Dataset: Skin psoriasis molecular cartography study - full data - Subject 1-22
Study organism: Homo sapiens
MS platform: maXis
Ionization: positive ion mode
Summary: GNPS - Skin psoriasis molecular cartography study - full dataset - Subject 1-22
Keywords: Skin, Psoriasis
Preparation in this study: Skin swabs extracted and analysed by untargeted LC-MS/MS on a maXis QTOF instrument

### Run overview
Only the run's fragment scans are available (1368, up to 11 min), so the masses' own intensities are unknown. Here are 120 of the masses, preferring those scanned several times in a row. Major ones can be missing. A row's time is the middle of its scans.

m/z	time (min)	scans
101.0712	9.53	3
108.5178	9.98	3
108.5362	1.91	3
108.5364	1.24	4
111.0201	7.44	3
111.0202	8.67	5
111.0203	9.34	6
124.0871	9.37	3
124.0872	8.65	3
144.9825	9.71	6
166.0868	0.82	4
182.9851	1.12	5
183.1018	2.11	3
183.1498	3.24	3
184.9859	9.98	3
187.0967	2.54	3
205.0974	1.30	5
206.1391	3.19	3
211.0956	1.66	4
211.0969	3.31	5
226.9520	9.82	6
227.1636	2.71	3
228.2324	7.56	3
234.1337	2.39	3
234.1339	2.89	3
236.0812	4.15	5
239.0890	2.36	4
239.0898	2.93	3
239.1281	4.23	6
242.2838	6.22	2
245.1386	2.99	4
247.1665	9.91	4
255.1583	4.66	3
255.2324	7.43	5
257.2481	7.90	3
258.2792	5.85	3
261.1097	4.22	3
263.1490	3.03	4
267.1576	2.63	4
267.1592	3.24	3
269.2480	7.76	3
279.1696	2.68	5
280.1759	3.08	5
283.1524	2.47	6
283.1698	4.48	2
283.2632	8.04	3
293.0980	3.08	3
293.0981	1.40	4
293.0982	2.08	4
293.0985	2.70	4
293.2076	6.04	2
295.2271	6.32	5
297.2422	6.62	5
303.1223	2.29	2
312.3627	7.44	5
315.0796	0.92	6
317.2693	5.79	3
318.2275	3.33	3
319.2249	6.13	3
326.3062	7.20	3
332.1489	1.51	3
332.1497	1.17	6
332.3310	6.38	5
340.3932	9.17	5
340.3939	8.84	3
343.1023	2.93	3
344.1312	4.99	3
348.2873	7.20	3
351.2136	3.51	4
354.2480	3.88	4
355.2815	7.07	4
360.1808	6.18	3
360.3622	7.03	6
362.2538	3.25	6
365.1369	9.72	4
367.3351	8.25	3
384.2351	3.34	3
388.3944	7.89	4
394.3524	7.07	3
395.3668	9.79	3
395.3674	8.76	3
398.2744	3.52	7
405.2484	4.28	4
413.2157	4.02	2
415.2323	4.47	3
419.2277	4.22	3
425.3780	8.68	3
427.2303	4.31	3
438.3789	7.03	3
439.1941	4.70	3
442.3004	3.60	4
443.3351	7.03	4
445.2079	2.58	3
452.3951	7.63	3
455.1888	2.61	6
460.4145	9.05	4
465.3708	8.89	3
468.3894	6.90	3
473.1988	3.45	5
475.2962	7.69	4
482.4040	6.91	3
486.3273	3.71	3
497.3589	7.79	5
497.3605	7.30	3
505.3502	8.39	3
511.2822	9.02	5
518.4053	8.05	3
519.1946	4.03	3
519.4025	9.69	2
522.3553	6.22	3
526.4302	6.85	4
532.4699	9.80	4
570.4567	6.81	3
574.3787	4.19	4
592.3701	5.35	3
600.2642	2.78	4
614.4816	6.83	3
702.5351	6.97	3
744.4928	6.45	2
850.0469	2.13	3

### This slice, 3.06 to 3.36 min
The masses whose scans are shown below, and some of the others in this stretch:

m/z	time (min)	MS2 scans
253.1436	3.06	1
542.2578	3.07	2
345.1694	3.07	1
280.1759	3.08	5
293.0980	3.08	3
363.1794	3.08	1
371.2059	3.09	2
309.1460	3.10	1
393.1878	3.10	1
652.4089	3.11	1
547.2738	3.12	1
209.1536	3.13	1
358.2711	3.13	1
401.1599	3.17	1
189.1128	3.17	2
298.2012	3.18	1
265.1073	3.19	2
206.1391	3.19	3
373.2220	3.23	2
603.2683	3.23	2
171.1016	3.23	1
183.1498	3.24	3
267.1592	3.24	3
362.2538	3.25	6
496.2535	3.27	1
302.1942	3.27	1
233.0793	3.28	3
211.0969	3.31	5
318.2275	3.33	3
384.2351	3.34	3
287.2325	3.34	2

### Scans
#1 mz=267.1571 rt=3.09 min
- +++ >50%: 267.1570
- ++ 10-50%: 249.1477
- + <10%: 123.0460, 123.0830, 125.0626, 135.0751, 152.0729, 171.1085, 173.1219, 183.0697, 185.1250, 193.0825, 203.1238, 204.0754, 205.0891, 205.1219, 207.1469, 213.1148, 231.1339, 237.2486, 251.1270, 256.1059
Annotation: Best ion formula, uncertain: C15H23O4+. A better scan would help confirm this.

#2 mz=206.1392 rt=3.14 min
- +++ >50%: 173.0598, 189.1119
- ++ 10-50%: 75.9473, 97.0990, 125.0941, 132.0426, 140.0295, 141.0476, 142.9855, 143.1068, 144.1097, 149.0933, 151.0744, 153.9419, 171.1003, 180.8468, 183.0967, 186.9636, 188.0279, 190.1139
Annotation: Best ion formula, uncertain: C9H20NO4+. Some main peaks are unassigned, so the spectrum may be mixed.

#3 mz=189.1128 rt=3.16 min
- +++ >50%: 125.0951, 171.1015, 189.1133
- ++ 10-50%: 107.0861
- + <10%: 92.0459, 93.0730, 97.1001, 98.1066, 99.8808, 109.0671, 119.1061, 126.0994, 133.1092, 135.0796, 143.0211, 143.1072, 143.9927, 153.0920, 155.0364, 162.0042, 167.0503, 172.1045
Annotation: C9H16O4, [M+H]+: Azelaic acid or an isomer (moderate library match). O=C(O)CCCCCCCC(=O)O.
Annotated peaks:
- 97.1001: C7H13+
- 107.0861: C8H11+
- 125.0951: C8H13O+
- 135.0796: C9H11O+
- 143.1072: C8H15O2+
- 153.0920: C9H13O2+
- 171.1015: C9H15O3+
- 189.1133: C9H17O4+ precursor

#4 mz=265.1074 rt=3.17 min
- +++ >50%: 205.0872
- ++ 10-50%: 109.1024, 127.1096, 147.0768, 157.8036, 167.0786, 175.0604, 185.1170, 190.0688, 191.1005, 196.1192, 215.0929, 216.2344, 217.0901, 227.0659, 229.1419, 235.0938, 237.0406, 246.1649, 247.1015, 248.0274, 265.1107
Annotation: Best ion formula, uncertain: C14H17O5+. Some main peaks are unassigned, so the spectrum may be mixed.

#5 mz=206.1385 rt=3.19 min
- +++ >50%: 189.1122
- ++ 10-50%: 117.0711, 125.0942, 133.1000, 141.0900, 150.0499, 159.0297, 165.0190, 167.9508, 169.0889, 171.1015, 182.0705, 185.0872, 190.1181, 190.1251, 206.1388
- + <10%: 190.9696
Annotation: Comes out with scan 3, and the two masses fit one molecule, C9H16O4, as [M+H]+ there and [M+NH4]+ here. The ion is then C9H20NO4+.

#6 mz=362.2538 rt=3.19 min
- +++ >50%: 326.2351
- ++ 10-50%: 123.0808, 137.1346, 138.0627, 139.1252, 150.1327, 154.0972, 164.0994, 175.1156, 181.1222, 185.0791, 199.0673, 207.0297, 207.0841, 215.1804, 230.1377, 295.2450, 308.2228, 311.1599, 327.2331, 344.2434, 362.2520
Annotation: Composition C18H36NO6+; not identified further. A better scan would help confirm this. Some main peaks are unassigned, so the spectrum may be mixed.

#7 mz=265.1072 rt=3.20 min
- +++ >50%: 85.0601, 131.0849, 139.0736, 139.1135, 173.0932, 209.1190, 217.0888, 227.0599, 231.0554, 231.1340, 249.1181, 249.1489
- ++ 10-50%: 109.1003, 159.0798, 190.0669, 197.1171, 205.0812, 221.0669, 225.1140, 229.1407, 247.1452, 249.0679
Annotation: Best ion formula, uncertain: C14H17O5+. Some main peaks are unassigned, so the spectrum may be mixed.

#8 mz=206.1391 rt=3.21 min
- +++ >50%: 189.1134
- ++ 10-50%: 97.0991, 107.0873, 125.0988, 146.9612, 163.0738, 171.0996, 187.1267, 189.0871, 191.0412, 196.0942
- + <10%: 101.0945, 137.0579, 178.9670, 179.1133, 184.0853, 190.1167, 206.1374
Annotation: Elutes with scan 3, and together they fit one molecule, C9H16O4, as [M+H]+ there and [M+NH4]+ here. The ion is then C9H20NO4+.

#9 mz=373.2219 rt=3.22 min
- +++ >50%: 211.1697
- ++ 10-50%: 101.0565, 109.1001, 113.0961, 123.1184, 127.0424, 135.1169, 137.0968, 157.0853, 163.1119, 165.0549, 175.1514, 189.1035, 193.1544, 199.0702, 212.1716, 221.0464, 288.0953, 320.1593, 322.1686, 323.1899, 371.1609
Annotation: Likely formula C19H32O7 ([M+H]+, ion C19H33O7+).

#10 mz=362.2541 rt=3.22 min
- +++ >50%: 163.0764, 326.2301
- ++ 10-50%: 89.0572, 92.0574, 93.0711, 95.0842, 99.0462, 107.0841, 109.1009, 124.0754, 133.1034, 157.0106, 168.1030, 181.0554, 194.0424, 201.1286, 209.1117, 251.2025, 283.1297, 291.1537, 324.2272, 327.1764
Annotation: Composition C18H36NO6+; not identified further. A better scan would help confirm this. Some main peaks are unassigned, so the spectrum may be mixed.

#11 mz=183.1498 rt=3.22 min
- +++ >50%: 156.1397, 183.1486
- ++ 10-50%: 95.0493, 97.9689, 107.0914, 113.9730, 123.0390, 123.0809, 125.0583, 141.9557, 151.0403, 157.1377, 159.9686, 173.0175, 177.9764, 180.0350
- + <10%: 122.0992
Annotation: Composition C10H19N2O+; not identified further. A better scan would help confirm this.

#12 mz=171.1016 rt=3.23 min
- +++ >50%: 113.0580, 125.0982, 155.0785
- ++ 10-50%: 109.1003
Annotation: Likely formula C9H14O3 ([M+H]+, ion C9H15O3+).

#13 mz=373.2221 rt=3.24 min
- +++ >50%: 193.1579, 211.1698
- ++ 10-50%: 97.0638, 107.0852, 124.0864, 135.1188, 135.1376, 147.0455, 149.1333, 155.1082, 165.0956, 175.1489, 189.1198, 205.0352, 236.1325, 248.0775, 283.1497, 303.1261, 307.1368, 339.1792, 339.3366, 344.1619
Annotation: Likely formula C19H32O7 ([M+H]+, ion C19H33O7+). Some main peaks are unassigned, so the spectrum may be mixed.

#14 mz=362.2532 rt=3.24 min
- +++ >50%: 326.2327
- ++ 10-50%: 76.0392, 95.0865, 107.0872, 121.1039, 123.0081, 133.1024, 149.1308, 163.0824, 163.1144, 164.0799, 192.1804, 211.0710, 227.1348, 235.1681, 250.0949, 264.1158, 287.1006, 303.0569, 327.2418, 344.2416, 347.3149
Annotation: Best ion formula, uncertain: C18H36NO6+. Some main peaks are unassigned, so the spectrum may be mixed.

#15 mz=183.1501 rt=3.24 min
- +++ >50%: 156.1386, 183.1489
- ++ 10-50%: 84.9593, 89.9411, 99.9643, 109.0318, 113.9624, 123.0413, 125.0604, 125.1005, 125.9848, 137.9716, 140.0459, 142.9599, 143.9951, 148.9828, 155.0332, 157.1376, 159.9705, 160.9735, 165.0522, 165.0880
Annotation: Composition C10H19N2O+; not identified further. A better scan would help confirm this. Some main peaks are unassigned, so the spectrum may be mixed.

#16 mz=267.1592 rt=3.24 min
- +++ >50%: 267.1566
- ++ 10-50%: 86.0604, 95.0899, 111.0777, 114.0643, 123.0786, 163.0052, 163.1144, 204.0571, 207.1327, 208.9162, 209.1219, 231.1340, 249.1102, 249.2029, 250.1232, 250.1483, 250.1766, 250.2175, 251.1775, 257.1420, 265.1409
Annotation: Best ion formula, uncertain: C15H23O4+. Some main peaks are unassigned, so the spectrum may be mixed.

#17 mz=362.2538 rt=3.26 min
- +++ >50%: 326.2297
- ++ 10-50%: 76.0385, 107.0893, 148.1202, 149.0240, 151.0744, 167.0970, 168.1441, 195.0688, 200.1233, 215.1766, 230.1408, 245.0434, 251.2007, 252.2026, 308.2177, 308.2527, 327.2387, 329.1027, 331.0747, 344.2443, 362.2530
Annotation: Composition C18H36NO6+; not identified further. A better scan would help confirm this.

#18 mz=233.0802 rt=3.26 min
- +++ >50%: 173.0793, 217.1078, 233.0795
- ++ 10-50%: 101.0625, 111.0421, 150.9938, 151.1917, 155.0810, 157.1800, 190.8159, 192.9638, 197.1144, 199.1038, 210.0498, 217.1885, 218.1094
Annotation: Best ion formula, uncertain: C11H14NaO4+. A better scan would help confirm this. Some main peaks are unassigned, so the spectrum may be mixed.

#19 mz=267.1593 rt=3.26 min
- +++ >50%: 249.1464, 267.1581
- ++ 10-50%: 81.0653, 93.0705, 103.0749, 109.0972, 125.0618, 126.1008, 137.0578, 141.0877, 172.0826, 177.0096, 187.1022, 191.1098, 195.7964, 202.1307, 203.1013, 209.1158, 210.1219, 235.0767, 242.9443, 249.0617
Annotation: Composition C15H23O4+; not identified further. Some main peaks are unassigned, so the spectrum may be mixed.

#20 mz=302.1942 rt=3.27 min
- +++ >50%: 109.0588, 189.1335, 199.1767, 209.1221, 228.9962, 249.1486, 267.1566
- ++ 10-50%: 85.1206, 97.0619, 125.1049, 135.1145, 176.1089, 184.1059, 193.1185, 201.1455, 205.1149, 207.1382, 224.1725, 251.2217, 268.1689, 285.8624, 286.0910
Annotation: Best ion formula, uncertain: C15H28NO5+. A better scan would help confirm this. Some main peaks are unassigned, so the spectrum may be mixed.

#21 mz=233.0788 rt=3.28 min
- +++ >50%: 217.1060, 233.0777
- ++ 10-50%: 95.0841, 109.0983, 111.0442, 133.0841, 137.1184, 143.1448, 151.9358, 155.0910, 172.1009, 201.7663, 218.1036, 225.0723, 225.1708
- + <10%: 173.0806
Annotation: Best ion formula, uncertain: C11H14NaO4+. A better scan would help confirm this. Some main peaks are unassigned, so the spectrum may be mixed.

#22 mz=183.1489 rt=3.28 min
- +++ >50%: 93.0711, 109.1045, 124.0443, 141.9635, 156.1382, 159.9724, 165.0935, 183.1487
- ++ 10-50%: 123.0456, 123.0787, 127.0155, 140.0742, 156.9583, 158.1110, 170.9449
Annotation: Composition C10H19N2O+; not identified further. A better scan would help confirm this. Some main peaks are unassigned, so the spectrum may be mixed.

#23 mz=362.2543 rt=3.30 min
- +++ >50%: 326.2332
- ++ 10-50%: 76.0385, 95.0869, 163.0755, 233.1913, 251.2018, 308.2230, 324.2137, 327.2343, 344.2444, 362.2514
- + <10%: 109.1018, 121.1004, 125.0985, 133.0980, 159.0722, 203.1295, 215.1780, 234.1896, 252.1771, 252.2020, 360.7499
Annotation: Likely formula C18H35NO6 ([M+H]+, ion C18H36NO6+). Likely class: Carboxylic acids and derivatives.
Possible structures for C18H35NO6 [M+H]+ (probability):
- 17% O=C(O)CNC(=O)CCCCCCCC(O)C(O)CCCCCCO (in silico)
- 83% not listed
Annotated peaks:
- 76.0385: C2H6NO2+
- 109.1018: C8H13+
- 121.1004: C9H13+
- 163.0755: C10H11O2+
- 215.1780: C16H23+
- 233.1913: C16H25O+
- 251.2018: C16H27O2+
- 308.2230: C18H30NO3+
- 326.2332: C18H32NO4+
- 344.2444: C18H34NO5+
- 362.2514: C18H36NO6+ precursor

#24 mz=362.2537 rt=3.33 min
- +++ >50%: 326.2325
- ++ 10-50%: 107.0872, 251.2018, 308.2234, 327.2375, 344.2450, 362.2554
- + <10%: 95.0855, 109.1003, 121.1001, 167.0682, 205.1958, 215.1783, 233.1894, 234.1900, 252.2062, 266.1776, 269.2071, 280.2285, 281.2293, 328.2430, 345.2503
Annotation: Likely formula C18H35NO6 ([M+H]+, ion C18H36NO6+).
Possible structures for C18H35NO6 [M+H]+ (probability):
- 17% O=C(O)CNC(=O)CCCCCCCC(O)C(O)CCCCCCO (in silico)
- 83% not listed
Annotated peaks:
- 95.0855: C7H11+
- 109.1003: C8H13+
- 121.1001: C9H13+
- 205.1958: C15H25+
- 215.1783: C16H23+
- 233.1894: C16H25O+
- 251.2018: C16H27O2+
- 280.2285: C17H30NO2+
- 308.2234: C18H30NO3+
- 326.2325: C18H32NO4+
- 344.2450: C18H34NO5+
- 362.2554: C18H36NO6+ precursor

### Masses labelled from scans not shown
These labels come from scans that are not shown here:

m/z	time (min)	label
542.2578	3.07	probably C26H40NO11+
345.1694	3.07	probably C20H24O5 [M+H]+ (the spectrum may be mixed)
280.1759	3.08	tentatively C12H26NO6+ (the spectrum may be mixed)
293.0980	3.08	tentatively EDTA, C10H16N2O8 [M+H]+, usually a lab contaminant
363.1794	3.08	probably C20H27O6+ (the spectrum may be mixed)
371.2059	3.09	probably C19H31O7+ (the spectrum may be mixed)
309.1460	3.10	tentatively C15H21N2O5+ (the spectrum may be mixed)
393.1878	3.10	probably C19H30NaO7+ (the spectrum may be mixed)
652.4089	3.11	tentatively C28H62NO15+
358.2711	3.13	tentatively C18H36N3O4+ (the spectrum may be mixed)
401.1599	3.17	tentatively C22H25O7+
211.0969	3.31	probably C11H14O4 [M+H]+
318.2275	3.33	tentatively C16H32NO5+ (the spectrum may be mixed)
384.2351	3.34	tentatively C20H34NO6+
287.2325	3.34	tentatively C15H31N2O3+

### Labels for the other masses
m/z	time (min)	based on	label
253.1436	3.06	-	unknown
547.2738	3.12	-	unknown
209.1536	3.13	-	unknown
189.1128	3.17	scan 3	tentatively Azelaic acid or an isomer, C9H16O4 [M+H]+
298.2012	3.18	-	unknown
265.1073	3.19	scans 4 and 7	tentatively C14H17O5+ (the spectrum may be mixed)
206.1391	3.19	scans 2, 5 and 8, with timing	probably [M+NH4]+ of the molecule that gives 189.1128 (tentatively Azelaic acid or an isomer)
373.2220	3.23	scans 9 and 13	probably C19H32O7 [M+H]+
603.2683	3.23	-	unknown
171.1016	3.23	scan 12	probably C9H14O3 [M+H]+
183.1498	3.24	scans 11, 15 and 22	probably C10H19N2O+
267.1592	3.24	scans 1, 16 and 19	tentatively C15H23O4+
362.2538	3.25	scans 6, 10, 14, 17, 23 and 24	probably C18H35NO6 [M+H]+
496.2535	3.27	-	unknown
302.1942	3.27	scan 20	tentatively C15H28NO5+ (the spectrum may be mixed)
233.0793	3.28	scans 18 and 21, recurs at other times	tentatively C11H14NaO4+ (the spectrum may be mixed) (perhaps background, or a peak's tail)

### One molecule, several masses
- At 3.17 min, 2 masses probably come from one molecule, tentatively Azelaic acid or an isomer (C9H16O4): 189.1128 [M+H]+ and 206.1391 [M+NH4]+.